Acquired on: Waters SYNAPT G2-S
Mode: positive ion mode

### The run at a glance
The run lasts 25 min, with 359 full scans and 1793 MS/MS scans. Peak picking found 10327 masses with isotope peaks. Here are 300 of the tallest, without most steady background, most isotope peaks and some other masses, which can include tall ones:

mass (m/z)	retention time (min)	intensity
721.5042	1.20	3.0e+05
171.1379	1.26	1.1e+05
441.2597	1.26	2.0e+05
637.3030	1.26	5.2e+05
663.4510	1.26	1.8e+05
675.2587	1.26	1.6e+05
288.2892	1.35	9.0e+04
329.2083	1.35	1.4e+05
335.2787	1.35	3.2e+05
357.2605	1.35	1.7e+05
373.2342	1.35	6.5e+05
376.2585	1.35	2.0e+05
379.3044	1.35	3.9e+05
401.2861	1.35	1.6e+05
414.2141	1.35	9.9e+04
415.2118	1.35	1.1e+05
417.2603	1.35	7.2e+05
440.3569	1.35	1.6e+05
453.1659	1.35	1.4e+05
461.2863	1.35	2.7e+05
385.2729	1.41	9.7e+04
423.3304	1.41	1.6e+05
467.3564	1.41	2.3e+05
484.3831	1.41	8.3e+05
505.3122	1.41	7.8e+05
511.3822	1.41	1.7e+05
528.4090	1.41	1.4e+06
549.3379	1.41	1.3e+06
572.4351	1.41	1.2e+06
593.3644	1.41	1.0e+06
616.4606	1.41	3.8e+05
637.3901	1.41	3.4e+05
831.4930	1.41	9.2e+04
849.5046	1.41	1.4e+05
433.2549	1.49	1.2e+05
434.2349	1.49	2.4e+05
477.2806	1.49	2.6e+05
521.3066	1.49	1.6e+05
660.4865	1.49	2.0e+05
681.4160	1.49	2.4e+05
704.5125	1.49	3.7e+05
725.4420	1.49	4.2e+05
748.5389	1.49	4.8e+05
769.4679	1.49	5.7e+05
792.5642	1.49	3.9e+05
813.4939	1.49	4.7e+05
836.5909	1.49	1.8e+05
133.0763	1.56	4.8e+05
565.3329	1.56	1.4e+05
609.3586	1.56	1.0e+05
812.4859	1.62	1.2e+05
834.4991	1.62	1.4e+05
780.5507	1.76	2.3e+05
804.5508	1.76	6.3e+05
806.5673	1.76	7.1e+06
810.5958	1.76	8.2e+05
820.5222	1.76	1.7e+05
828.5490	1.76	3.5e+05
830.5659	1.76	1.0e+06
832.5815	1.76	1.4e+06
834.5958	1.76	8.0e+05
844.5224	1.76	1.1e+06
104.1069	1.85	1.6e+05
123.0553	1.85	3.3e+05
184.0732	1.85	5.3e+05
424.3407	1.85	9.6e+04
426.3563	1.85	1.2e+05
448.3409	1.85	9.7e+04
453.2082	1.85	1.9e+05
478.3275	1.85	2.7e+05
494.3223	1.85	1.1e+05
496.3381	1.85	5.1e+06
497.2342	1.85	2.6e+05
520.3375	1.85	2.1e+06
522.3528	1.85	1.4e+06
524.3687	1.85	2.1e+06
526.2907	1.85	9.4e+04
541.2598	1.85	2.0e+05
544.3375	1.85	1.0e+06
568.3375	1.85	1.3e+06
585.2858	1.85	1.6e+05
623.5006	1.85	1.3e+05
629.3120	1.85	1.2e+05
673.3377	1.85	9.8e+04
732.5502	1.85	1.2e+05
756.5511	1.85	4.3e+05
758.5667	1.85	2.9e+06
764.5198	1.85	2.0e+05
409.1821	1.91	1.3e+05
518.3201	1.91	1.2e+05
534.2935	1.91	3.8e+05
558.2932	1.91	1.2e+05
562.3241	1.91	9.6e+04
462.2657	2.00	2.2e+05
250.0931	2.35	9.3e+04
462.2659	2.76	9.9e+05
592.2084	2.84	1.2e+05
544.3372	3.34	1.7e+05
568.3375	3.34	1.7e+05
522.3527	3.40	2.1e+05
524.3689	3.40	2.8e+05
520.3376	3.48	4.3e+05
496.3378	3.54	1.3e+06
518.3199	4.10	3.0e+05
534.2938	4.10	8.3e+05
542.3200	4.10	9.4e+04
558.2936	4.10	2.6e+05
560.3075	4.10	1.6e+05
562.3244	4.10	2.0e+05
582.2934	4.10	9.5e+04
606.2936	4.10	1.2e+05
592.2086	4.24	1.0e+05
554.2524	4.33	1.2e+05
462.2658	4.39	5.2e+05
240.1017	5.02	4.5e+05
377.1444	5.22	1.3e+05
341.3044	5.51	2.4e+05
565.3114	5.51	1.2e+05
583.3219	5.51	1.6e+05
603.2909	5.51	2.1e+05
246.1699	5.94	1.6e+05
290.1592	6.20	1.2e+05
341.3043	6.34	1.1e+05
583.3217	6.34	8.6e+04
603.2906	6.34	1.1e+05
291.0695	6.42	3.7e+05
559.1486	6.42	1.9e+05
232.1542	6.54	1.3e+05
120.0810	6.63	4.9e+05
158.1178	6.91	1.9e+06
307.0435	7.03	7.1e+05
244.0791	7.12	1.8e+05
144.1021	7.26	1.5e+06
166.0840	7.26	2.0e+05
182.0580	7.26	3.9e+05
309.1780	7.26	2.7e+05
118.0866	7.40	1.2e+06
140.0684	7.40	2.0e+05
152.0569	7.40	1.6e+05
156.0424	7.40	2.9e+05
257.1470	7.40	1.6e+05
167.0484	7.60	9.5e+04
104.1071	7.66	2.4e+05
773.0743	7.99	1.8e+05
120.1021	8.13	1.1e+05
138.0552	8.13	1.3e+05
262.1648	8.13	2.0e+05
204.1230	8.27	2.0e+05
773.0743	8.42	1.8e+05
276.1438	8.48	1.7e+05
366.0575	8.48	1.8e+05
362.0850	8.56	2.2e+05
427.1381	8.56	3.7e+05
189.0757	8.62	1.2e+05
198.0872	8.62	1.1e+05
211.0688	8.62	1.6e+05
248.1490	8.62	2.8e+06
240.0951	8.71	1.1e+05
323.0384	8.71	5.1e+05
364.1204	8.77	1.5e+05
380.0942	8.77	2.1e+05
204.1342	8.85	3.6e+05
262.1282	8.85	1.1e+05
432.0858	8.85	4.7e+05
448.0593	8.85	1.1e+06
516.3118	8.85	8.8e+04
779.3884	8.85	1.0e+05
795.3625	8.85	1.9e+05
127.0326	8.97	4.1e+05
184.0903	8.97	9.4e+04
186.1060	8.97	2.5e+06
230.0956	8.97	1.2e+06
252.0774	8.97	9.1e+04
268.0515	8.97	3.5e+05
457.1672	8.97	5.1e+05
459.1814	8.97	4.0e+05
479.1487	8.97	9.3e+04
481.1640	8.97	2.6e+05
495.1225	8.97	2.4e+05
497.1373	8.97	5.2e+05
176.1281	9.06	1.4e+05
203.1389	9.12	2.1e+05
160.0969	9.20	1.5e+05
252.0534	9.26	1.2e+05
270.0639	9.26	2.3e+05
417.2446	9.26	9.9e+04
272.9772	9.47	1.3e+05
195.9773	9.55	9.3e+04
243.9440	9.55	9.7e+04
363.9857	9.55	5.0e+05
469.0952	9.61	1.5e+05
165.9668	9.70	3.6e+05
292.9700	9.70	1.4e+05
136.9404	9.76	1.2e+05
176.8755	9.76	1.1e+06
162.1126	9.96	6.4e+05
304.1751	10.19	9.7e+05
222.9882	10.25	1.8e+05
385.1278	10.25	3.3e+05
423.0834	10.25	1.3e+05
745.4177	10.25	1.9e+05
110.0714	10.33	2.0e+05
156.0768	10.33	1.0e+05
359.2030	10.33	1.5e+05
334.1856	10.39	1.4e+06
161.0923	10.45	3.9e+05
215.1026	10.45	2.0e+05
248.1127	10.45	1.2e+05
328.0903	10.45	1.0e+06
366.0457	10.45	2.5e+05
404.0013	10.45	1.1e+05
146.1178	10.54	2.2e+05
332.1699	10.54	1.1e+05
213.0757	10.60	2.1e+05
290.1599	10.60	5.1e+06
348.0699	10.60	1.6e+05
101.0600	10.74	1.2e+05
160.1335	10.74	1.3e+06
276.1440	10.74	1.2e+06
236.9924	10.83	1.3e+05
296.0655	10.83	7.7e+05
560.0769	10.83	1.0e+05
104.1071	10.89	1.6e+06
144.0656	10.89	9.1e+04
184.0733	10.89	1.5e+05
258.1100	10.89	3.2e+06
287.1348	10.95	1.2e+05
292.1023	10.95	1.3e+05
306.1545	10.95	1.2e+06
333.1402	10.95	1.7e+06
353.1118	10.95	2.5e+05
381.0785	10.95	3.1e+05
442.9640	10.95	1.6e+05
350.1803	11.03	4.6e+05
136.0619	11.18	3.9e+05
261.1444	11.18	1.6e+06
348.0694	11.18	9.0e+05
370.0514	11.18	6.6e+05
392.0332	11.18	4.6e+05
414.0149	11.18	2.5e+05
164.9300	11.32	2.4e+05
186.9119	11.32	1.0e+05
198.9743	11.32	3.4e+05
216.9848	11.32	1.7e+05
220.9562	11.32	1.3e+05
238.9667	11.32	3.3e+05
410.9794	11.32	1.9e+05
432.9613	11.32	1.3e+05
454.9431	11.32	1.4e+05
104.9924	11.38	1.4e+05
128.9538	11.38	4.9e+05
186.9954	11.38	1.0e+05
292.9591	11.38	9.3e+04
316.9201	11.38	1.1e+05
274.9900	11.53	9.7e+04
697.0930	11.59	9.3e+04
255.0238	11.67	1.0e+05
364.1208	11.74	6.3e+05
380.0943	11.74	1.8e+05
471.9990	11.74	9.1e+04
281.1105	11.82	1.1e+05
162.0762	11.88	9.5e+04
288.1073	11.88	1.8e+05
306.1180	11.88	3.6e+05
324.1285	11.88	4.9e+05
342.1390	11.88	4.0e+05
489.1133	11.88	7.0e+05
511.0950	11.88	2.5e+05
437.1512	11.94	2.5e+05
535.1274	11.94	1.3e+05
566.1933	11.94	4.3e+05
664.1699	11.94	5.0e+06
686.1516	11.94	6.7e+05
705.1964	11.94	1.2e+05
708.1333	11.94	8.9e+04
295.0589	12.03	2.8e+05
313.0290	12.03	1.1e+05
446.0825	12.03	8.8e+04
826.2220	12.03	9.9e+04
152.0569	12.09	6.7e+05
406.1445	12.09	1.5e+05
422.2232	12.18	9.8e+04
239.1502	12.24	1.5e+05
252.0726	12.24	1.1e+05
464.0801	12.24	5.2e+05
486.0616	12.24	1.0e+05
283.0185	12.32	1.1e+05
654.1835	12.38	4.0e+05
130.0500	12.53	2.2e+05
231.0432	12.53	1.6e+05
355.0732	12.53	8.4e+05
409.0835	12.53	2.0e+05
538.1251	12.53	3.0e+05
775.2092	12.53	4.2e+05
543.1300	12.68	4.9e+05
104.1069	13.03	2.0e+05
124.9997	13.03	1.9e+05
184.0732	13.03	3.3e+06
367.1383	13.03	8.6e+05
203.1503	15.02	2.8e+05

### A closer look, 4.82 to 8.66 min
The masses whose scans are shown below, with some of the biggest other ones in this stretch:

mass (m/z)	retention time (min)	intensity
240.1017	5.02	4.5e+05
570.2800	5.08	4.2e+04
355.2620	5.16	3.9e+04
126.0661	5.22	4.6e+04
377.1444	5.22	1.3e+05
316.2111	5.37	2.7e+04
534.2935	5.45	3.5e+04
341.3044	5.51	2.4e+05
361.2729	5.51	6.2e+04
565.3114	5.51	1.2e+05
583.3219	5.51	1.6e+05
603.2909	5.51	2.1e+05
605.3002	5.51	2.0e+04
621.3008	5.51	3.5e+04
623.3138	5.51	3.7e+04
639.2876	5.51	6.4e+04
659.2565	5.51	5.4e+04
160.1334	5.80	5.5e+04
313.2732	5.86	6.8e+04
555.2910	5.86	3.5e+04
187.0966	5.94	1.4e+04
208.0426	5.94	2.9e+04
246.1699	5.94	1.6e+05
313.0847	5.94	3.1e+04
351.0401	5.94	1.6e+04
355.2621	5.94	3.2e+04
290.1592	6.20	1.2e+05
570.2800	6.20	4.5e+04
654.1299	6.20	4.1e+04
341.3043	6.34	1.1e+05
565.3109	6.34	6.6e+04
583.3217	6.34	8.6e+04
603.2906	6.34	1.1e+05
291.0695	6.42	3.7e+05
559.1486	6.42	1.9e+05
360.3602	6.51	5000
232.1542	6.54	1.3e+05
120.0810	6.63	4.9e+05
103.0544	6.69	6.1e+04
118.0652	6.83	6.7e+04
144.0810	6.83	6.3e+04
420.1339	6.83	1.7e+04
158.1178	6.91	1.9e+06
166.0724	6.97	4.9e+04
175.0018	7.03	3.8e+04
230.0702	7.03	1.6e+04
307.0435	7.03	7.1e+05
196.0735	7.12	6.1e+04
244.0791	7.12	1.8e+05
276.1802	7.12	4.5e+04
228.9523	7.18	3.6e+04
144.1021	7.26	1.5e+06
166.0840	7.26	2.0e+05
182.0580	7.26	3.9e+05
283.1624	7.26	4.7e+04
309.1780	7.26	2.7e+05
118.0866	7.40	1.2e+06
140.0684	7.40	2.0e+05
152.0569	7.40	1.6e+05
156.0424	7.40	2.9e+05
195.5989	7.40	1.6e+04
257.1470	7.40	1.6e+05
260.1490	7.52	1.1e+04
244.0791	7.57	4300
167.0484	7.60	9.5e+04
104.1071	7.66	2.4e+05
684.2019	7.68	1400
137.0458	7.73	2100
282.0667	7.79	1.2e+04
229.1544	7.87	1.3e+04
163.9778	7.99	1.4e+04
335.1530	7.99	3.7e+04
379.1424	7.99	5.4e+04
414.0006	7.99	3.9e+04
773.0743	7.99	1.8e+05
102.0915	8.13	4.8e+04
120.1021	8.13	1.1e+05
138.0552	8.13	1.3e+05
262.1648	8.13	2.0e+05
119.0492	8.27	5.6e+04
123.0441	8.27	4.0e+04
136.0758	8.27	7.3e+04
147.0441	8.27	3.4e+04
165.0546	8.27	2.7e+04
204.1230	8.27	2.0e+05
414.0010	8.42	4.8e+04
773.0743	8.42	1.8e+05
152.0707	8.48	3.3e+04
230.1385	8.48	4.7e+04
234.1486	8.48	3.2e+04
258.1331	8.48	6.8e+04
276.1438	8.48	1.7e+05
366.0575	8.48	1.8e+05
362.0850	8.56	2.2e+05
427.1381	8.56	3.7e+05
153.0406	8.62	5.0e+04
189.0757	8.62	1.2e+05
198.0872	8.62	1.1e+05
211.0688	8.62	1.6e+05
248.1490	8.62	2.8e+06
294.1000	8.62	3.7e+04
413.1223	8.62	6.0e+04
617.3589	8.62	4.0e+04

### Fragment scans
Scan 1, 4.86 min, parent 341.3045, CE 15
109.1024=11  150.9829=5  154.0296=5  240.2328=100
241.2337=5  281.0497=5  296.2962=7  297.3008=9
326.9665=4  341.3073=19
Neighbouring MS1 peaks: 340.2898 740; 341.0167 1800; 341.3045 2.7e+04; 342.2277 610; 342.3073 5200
Ion formula probably C21H41O3+. May be an in-source fragment. Some main peaks are unassigned, so the spectrum may be mixed.

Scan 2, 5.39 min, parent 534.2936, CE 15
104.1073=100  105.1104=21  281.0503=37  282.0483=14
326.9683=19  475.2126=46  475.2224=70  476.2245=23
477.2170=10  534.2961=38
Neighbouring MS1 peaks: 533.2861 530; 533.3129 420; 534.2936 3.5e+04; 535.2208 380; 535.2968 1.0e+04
Likely the lipid LPC 16:0 (C24H50NO7P, [M+K]+). A better scan would help confirm this. (p = 0.78).
Assigned peaks:
534.2961 C24H50KNO7P+ (precursor)
475.2224 C21H41KO7P+ (loss of C3H9N)
104.1073 C5H14NO+

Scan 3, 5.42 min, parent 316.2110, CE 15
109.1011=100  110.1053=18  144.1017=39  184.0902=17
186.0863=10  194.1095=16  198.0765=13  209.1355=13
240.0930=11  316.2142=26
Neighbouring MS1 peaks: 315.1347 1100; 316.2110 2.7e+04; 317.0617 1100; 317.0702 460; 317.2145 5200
[M+H]+ of C16H29NO5; best candidate, uncertain: COC(=O)CCC(=O)OCCN1C(C)(C)CC(O)CC1(C)C. (p = 0.67). Likely class: Fatty Acyls. A better scan would help confirm this.
Possible structures for C16H29NO5 [M+H]+ (probability):
COC(=O)CCC(=O)OCCN1C(C)(C)CC(O)CC1(C)C, p=0.67
C=C(CC(=O)OC)OOCCN1C(C)(C)CC(O)CC1(C)C, p=0.03
something else, p=0.30
Assigned peaks:
316.2142 C16H30NO5+ (precursor)
144.1017 C7H14NO2+
109.1011 C8H13+

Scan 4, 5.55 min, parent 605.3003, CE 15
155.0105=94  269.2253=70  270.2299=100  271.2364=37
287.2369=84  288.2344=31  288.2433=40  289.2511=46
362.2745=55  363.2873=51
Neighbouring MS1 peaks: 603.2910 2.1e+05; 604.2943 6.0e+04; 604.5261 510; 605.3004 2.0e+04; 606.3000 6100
Formula: undetermined. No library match.

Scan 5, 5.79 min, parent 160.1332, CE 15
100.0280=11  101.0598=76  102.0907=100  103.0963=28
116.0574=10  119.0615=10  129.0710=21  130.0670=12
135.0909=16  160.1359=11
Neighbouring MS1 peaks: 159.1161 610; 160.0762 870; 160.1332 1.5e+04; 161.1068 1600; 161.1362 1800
The ion is C8H18NO2+. A better scan would help confirm this. (p = 0.97).
Assigned peaks:
102.0907 C5H12NO+ (loss of C3H6O)
101.0598 C5H9O2+ (loss of C3H9N)

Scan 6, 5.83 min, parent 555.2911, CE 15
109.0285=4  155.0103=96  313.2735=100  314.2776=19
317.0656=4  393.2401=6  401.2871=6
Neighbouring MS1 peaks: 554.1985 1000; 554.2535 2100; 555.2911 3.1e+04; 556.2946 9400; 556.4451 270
Tentatively the lipid LPI 16:0 (C25H49O12P, [M+H-H2O]+). (p = 0.52).
Assigned peaks:
393.2401 C19H38O6P+
313.2735 C19H37O3+
155.0103 C3H8O5P+
109.0285 C6H5O2+

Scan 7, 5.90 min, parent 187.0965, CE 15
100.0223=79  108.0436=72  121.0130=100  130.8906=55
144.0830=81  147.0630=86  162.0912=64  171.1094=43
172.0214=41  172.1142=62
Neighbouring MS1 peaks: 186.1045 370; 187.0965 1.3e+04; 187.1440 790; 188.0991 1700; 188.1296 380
Ion formula probably C9H15O4+. May be an in-source fragment. Some main peaks are unassigned, so the spectrum may be mixed.

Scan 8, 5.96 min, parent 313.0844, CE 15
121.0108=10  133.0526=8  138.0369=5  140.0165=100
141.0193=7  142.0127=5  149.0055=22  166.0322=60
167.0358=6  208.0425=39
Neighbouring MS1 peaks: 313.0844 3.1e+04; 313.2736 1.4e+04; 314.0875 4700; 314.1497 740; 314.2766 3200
[M+H]+ of C13H16N2O5S, probably Acetaminophen mercapturate, CC(=O)Nc1ccc(O)c(SCC(NC(C)=O)C(=O)O)c1. (p = 0.78). Likely class: Carboxylic acids and derivatives.
Possible structures for C13H16N2O5S [M+H]+ (probability):
Acetaminophen mercapturate, CC(=O)Nc1ccc(O)c(SCC(NC(C)=O)C(=O)O)c1, p=0.78
something else, p=0.22
Assigned peaks:
208.0425 C10H10NO2S+
166.0322 C8H8NOS+
149.0055 C8H5OS+
142.0127 C5H4NO4+
140.0165 C6H6NOS+
138.0369 C7H8NS+
121.0108 C7H5S+

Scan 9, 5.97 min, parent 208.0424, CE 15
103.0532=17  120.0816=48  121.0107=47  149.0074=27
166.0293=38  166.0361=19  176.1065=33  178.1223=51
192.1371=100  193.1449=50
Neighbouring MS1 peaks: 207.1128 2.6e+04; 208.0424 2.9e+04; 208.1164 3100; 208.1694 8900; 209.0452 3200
Ion formula probably C10H10NO2S+. This spectrum alone may not be enough to confirm it. Some main peaks are unassigned, so the spectrum may be mixed.

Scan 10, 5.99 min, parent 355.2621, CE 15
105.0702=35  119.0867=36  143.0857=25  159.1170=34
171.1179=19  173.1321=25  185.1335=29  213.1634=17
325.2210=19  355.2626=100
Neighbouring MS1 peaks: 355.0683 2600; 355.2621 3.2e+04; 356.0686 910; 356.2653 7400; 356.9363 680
The ion is C24H35O2+. (p = 1.00).
Assigned peaks:
355.2626 C24H35O2+ (precursor)
213.1634 C16H21+
185.1335 C14H17+
173.1321 C13H17+
159.1170 C12H15+
143.0857 C11H11+
105.0702 C8H9+

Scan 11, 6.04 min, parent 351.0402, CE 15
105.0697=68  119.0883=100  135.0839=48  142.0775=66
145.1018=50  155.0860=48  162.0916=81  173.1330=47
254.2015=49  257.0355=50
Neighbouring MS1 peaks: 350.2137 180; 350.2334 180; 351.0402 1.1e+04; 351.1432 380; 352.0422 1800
Elutes with scan 8, and the two masses fit one molecule, C13H16N2O5S, as [M+H]+ there and [M+K]+ here. So this ion is probably C13H16KN2O5S+.

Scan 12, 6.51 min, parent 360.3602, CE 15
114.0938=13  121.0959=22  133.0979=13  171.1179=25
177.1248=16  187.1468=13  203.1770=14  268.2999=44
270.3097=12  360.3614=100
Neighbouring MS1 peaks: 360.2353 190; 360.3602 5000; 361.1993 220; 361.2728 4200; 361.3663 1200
Formula: undetermined. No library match.

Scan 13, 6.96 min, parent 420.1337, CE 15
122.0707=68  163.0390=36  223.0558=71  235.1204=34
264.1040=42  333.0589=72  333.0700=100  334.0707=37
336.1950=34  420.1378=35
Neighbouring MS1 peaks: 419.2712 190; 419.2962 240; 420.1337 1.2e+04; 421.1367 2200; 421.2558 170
Small ions: 122.0707 C6H8N3+. Formula: undetermined. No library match.

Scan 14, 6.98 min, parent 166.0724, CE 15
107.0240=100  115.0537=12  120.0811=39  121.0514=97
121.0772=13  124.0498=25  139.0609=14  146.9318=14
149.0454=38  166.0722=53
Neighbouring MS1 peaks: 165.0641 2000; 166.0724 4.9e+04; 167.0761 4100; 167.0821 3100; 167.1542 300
Ion formula probably C6H8N5O+. (p = 0.86).
Possible structures for C6H7N5O [M+H]+ (probability):
7-MeG, Cn1cnc2nc(N)nc(O)c21, p=0.35
2-Pyrazinoylguanidine, NC(N)=NC(=O)c1cnccn1, p=0.08
something else, p=0.57
Assigned peaks:
166.0722 C6H8N5O+ (precursor)
149.0454 C6H5N4O+ (loss of NH3)
139.0609 C5H7N4O+ (loss of HCN)
124.0498 C5H6N3O+ (loss of CH2N2)
121.0514 C5H5N4+ (loss of CH3NO)
107.0240 C5H3N2O+ (loss of CH5N3)

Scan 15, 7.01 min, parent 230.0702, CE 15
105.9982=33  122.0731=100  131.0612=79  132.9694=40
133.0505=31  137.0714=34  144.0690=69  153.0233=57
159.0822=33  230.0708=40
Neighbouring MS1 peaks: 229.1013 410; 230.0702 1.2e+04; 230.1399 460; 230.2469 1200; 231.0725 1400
Formula: undetermined. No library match.

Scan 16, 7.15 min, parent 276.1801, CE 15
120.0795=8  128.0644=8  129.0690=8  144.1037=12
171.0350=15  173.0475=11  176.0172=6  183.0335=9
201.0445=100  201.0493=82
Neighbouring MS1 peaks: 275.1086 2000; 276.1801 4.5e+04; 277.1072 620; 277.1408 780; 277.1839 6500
Formula: undetermined. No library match.

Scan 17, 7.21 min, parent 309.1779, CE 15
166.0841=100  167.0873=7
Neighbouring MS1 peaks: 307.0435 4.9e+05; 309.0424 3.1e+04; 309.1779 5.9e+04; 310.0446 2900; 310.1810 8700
Ion formula probably C14H26N2NaO4+. This ion alone may not settle the call. (p = 0.79).
Assigned peaks:
166.0841 C7H13NNaO2+

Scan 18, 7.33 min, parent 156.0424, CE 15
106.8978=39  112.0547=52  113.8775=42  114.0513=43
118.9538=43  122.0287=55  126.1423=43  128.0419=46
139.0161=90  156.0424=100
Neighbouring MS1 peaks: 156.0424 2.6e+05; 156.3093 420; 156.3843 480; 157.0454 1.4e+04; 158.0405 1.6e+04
Neutral losses: NH3 to 139.0161. Formula: undetermined. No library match.

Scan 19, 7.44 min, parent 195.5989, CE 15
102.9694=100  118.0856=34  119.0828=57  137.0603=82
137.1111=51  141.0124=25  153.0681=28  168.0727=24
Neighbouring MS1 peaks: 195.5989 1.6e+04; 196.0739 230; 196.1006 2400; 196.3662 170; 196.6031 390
Formula: undetermined. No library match.

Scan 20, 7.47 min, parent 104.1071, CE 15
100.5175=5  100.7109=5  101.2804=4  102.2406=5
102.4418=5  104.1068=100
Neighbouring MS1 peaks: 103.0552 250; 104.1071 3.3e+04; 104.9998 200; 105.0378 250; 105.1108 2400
Ion formula probably C5H14NO+. May be an in-source fragment.

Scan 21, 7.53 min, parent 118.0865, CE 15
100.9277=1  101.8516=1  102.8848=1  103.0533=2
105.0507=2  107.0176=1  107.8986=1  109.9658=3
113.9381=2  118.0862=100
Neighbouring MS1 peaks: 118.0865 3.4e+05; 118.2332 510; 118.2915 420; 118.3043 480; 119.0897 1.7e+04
Ion formula probably C5H12NO2+. A better scan would help confirm this.

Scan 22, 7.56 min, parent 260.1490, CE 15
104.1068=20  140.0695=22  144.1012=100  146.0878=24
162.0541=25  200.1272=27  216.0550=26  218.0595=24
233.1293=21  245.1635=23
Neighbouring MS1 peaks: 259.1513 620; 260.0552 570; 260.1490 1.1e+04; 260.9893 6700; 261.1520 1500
Ion formula probably C12H22NO5+. A better scan would help confirm this.

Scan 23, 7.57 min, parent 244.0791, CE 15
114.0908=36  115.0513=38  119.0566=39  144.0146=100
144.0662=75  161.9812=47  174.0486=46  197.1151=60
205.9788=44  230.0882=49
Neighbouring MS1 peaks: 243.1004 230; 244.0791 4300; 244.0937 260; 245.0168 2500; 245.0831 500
Small ions: 144.0662 C6H10NO3+. Formula: undetermined. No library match.

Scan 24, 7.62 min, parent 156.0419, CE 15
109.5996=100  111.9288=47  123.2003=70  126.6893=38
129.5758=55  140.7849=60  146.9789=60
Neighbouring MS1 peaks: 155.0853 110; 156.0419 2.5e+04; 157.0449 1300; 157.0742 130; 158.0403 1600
Comes out with scan 21, and the two masses fit one molecule, C5H11NO2, as [M+H]+ there and [M+K]+ here. So this ion is probably C5H11KNO2+.

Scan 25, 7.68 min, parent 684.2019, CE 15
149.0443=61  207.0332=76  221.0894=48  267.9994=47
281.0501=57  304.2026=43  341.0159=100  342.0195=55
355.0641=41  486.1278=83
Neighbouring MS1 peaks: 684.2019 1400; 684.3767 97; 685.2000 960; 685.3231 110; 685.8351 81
Reads as siloxane background ion. A better scan would help confirm this. (p = 0.93)

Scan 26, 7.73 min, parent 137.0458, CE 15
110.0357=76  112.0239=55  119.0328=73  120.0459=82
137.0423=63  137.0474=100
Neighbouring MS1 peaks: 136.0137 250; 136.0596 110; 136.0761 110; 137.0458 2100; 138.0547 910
C5H5N4O+; most likely C5H4N4O as [M+H]+. No structure assigned.

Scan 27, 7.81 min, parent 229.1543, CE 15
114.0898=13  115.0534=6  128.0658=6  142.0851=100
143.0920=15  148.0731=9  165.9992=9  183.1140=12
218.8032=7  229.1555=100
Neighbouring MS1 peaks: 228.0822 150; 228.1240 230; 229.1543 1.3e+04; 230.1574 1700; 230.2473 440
The ion is C11H21N2O3+. A better scan would help confirm this.

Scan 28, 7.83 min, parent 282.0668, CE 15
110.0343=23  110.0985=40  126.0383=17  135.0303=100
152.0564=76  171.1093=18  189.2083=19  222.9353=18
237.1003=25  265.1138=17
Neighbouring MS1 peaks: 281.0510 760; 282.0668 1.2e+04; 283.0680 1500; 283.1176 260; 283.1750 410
Small ions: 110.0343 C4H4N3O+. Formula: undetermined. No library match.

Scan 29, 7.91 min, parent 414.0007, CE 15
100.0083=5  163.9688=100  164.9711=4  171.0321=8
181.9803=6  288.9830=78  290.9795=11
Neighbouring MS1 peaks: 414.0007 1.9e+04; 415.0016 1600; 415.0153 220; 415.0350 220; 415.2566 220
Reads as inorganic or metal-containing ion. (p = 0.80)

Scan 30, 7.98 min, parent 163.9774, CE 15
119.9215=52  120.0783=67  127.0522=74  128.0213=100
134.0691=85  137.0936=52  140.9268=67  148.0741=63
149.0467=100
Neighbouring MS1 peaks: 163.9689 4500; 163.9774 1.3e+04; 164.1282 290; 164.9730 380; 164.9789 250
Ion formula probably C2H7KNO3S+. This ion alone may not settle the call. Some main peaks are unassigned, so the spectrum may be mixed.

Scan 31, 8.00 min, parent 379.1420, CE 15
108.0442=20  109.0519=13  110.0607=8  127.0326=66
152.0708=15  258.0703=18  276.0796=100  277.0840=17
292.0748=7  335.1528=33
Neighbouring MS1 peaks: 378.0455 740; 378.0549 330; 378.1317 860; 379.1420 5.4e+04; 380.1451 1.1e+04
Neutral losses: CO2 to 335.1528. Tentative formulas, best first: C17H23N4O4S+, score 0.62. Top candidate: [M+H]+ of C17H22N4O4S. Under C17H23N4O4S+: peaks explained: 335.1528 C16H23N4O2S+, 292.0748 C13H14N3O3S+, 276.0796 C13H14N3O2S+, 258.0703 C13H12N3OS+, 152.0708 C8H10NO2+, 127.0326 C5H7N2S+, 110.0607 C6H8NO+, 108.0442 C6H6NO+. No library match.

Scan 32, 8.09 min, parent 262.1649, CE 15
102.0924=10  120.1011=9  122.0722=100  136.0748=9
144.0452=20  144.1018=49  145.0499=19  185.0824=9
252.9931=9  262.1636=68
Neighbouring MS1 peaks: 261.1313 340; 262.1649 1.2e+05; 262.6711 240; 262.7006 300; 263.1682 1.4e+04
Small ions: 120.1011 C5H14NO2+. Tentative formulas, best first: C12H24NO5+, score 0.43. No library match.

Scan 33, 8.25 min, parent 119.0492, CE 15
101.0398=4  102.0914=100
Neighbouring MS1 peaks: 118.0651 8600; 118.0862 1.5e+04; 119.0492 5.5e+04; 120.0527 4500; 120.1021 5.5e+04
Ion formula probably C8H7O+. May be an in-source fragment. Some main peaks are unassigned, so the spectrum may be mixed.

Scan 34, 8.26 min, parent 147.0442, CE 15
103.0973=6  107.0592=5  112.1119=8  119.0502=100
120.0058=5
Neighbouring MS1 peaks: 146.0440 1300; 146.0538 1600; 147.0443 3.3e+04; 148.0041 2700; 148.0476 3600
Ion formula probably C9H7O2+. A better scan would help confirm this.

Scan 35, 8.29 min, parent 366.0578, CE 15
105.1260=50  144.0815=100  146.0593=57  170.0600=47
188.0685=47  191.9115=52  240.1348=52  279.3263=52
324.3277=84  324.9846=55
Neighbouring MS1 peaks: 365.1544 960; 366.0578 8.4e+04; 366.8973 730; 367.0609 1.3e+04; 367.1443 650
Small ions: 144.0815 C10H10N+. Formula: undetermined. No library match.

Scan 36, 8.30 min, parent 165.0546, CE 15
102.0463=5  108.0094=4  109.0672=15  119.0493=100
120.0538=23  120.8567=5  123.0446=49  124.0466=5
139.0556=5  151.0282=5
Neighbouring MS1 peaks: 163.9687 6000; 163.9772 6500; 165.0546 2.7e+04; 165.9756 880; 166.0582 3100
Ion formula probably C9H9O3+. (p = 0.51).
Assigned peaks:
123.0446 C7H7O2+ (loss of C2H2O)
119.0493 C8H7O+ (loss of CH2O2)

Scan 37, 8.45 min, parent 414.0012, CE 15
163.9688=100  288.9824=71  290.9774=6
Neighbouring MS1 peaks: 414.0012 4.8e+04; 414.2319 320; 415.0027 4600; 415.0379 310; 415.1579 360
Reads as inorganic or metal-containing ion. (p = 0.80)

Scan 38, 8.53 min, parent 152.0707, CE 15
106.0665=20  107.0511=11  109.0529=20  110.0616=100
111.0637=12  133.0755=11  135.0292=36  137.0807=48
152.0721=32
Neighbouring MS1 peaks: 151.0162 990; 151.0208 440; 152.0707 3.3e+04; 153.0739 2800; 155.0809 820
Ion formula probably C8H10NO2+. May be an in-source fragment. Some main peaks are unassigned, so the spectrum may be mixed.

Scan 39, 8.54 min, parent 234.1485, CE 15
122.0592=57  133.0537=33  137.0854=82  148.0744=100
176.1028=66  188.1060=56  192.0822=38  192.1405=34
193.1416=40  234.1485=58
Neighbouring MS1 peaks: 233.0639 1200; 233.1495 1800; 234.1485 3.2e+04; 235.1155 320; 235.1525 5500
Ion formula probably C14H20NO2+. Some main peaks are unassigned, so the spectrum may be mixed.

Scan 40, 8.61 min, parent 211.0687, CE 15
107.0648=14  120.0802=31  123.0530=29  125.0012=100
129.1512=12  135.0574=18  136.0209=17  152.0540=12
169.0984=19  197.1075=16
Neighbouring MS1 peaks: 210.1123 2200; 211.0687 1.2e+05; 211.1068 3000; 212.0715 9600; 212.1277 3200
Formula: undetermined. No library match.

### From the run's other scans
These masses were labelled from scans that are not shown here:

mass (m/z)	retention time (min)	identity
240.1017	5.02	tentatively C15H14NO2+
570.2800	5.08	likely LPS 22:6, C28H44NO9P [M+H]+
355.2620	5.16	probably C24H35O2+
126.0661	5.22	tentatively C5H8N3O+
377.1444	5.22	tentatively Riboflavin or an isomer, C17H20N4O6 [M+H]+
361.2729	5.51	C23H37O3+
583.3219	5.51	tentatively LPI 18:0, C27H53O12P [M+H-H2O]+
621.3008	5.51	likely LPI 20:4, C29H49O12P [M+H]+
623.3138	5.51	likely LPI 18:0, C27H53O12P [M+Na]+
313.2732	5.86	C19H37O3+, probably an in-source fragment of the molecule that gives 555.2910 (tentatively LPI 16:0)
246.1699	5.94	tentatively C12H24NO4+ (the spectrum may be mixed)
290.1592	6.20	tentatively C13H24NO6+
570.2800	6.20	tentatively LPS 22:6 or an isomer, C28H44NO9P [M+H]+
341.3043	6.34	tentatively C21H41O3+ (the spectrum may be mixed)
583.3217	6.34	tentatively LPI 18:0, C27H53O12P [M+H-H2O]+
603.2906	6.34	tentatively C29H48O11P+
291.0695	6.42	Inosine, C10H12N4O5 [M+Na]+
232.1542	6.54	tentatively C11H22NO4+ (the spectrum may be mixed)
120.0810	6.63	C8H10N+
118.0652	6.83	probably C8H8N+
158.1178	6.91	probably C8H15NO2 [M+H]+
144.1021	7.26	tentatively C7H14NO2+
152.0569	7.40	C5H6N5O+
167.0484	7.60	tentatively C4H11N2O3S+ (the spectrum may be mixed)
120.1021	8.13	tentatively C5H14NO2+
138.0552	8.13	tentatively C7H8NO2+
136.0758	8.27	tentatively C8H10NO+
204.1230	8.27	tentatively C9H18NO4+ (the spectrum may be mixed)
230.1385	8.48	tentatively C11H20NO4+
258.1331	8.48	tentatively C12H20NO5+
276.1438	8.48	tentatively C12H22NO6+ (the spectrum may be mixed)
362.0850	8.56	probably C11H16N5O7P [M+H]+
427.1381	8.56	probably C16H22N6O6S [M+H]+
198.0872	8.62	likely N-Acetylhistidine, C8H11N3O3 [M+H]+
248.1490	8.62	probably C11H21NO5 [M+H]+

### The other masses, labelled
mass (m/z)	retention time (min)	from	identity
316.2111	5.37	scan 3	tentatively COC(=O)CCC(=O)OCCN1C(C)(C)CC(O)CC1(C)C, C16H29NO5 [M+H]+, usually a lab contaminant
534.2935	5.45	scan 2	likely LPC 16:0, C24H50NO7P [M+K]+
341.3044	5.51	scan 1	tentatively C21H41O3+ (the spectrum may be mixed)
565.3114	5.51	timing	probably [M+H-2H2O]+ of the molecule that gives 583.3219 (tentatively LPI 18:0)
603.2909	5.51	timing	probably [M+H-H2O]+ of the molecule that gives 621.3008 (likely LPI 20:4)
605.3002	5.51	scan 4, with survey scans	probably an isotope peak of 603.2909
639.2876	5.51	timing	probably [M+K]+ of the molecule that gives 623.3138 (likely LPI 18:0)
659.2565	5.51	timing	probably [M+K]+ of the molecule that gives 621.3008 (likely LPI 20:4)
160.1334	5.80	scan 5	probably C8H18NO2+
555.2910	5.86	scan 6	tentatively LPI 16:0, C25H49O12P [M+H-H2O]+
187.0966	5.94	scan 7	tentatively C9H15O4+ (the spectrum may be mixed)
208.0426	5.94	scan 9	tentatively C10H10NO2S+ (the spectrum may be mixed)
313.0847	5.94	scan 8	likely Acetaminophen mercapturate, C13H16N2O5S [M+H]+
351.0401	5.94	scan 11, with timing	probably [M+K]+ of the molecule that gives 313.0847 (likely Acetaminophen mercapturate)
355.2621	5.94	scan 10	C24H35O2+
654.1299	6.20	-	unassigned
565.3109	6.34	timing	probably [M+H-2H2O]+ of the molecule that gives 583.3217 (tentatively LPI 18:0)
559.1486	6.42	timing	probably [2M+Na]+ of the molecule that gives 291.0695 (Inosine)
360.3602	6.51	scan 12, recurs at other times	unassigned (perhaps background, or a peak's tail)
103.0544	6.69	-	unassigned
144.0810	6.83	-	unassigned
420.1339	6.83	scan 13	unassigned
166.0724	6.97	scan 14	tentatively C6H8N5O+
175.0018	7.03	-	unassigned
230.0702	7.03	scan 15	unassigned
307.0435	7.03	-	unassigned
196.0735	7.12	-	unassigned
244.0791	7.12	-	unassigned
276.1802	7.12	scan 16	unassigned
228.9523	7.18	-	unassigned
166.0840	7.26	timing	probably [M+Na]+ of the molecule that gives 144.1021 (tentatively C7H13NO2)
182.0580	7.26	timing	probably [M+K]+ of the molecule that gives 144.1021 (tentatively C7H13NO2)
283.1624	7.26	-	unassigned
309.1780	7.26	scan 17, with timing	probably [2M+Na]+ of the molecule that gives 144.1021 (tentatively C7H13NO2)
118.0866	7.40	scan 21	tentatively C5H12NO2+, which with 140.0684, 156.0424 and 257.1470 fits [M+H]+ of C5H11NO2
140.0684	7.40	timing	probably [M+Na]+ of the molecule that gives 118.0866 (tentatively C5H11NO2)
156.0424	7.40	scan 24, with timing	probably [M+K]+ of the molecule that gives 118.0866 (tentatively C5H11NO2)
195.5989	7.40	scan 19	unassigned
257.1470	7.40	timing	probably [2M+Na]+ of the molecule that gives 118.0866 (tentatively C5H11NO2)
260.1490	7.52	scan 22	tentatively C12H22NO5+
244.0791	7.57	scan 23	unassigned
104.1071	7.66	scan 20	tentatively C5H14NO+
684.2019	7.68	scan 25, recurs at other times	probably a siloxane background ion (perhaps background, or a peak's tail)
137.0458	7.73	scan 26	probably C5H4N4O [M+H]+
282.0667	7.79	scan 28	unassigned
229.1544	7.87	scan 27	probably C11H21N2O3+
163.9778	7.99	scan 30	tentatively C2H7KNO3S+ (the spectrum may be mixed)
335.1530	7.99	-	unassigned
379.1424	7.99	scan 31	unassigned
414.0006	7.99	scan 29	probably an inorganic or metal-containing ion
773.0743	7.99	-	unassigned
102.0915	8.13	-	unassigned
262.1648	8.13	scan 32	unassigned
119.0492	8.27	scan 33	tentatively C8H7O+ (the spectrum may be mixed)
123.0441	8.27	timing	probably an in-source fragment of the molecule that gives 165.0546 (tentatively C9H9O3+)
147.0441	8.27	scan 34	tentatively C9H7O2+
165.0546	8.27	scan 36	tentatively C9H9O3+
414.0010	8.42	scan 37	probably an inorganic or metal-containing ion
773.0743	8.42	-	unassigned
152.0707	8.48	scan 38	tentatively C8H10NO2+ (the spectrum may be mixed)
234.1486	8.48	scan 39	tentatively C14H20NO2+ (the spectrum may be mixed)
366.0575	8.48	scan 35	unassigned
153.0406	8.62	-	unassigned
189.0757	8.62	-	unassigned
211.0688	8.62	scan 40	unassigned
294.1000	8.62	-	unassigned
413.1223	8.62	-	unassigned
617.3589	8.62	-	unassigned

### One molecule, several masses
- At 5.51 min, 2 masses probably come from one molecule, likely LPI 18:0 (C27H53O12P): 623.3138 [M+Na]+ and 639.2876 [M+K]+.
- At 5.51 min, 3 masses probably come from one molecule, likely LPI 20:4 (C29H49O12P): 621.3008 [M+H]+, 659.2565 [M+K]+ and 603.2909 [M+H-H2O]+.
- At 5.51 min, 2 masses probably come from one molecule, tentatively LPI 18:0 (C27H53O12P): 583.3219 [M+H-H2O]+ and 565.3114 [M+H-2H2O]+.
- At 5.86 min, 2 masses probably come from one molecule, tentatively LPI 16:0 (C25H49O12P): 555.2910 [M+H-H2O]+ and 313.2732 fragment.
- At 5.94 min, 2 masses probably come from one molecule, likely Acetaminophen mercapturate (C13H16N2O5S): 313.0847 [M+H]+ and 351.0401 [M+K]+.
- At 6.34 min, 2 masses probably come from one molecule, tentatively LPI 18:0 (C27H53O12P): 583.3217 [M+H-H2O]+ and 565.3109 [M+H-2H2O]+.
- At 6.42 min, 2 masses probably come from one molecule, Inosine (C10H12N4O5): 291.0695 [M+Na]+ and 559.1486 [2M+Na]+.
- At 7.26 min, 4 masses probably come from one molecule, C7H13NO2: 144.1021 [M+H]+, 166.0840 [M+Na]+, 182.0580 [M+K]+ and 309.1780 [2M+Na]+.
- At 7.40 min, 4 masses probably come from one molecule, C5H11NO2: 118.0866 [M+H]+, 140.0684 [M+Na]+, 156.0424 [M+K]+ and 257.1470 [2M+Na]+.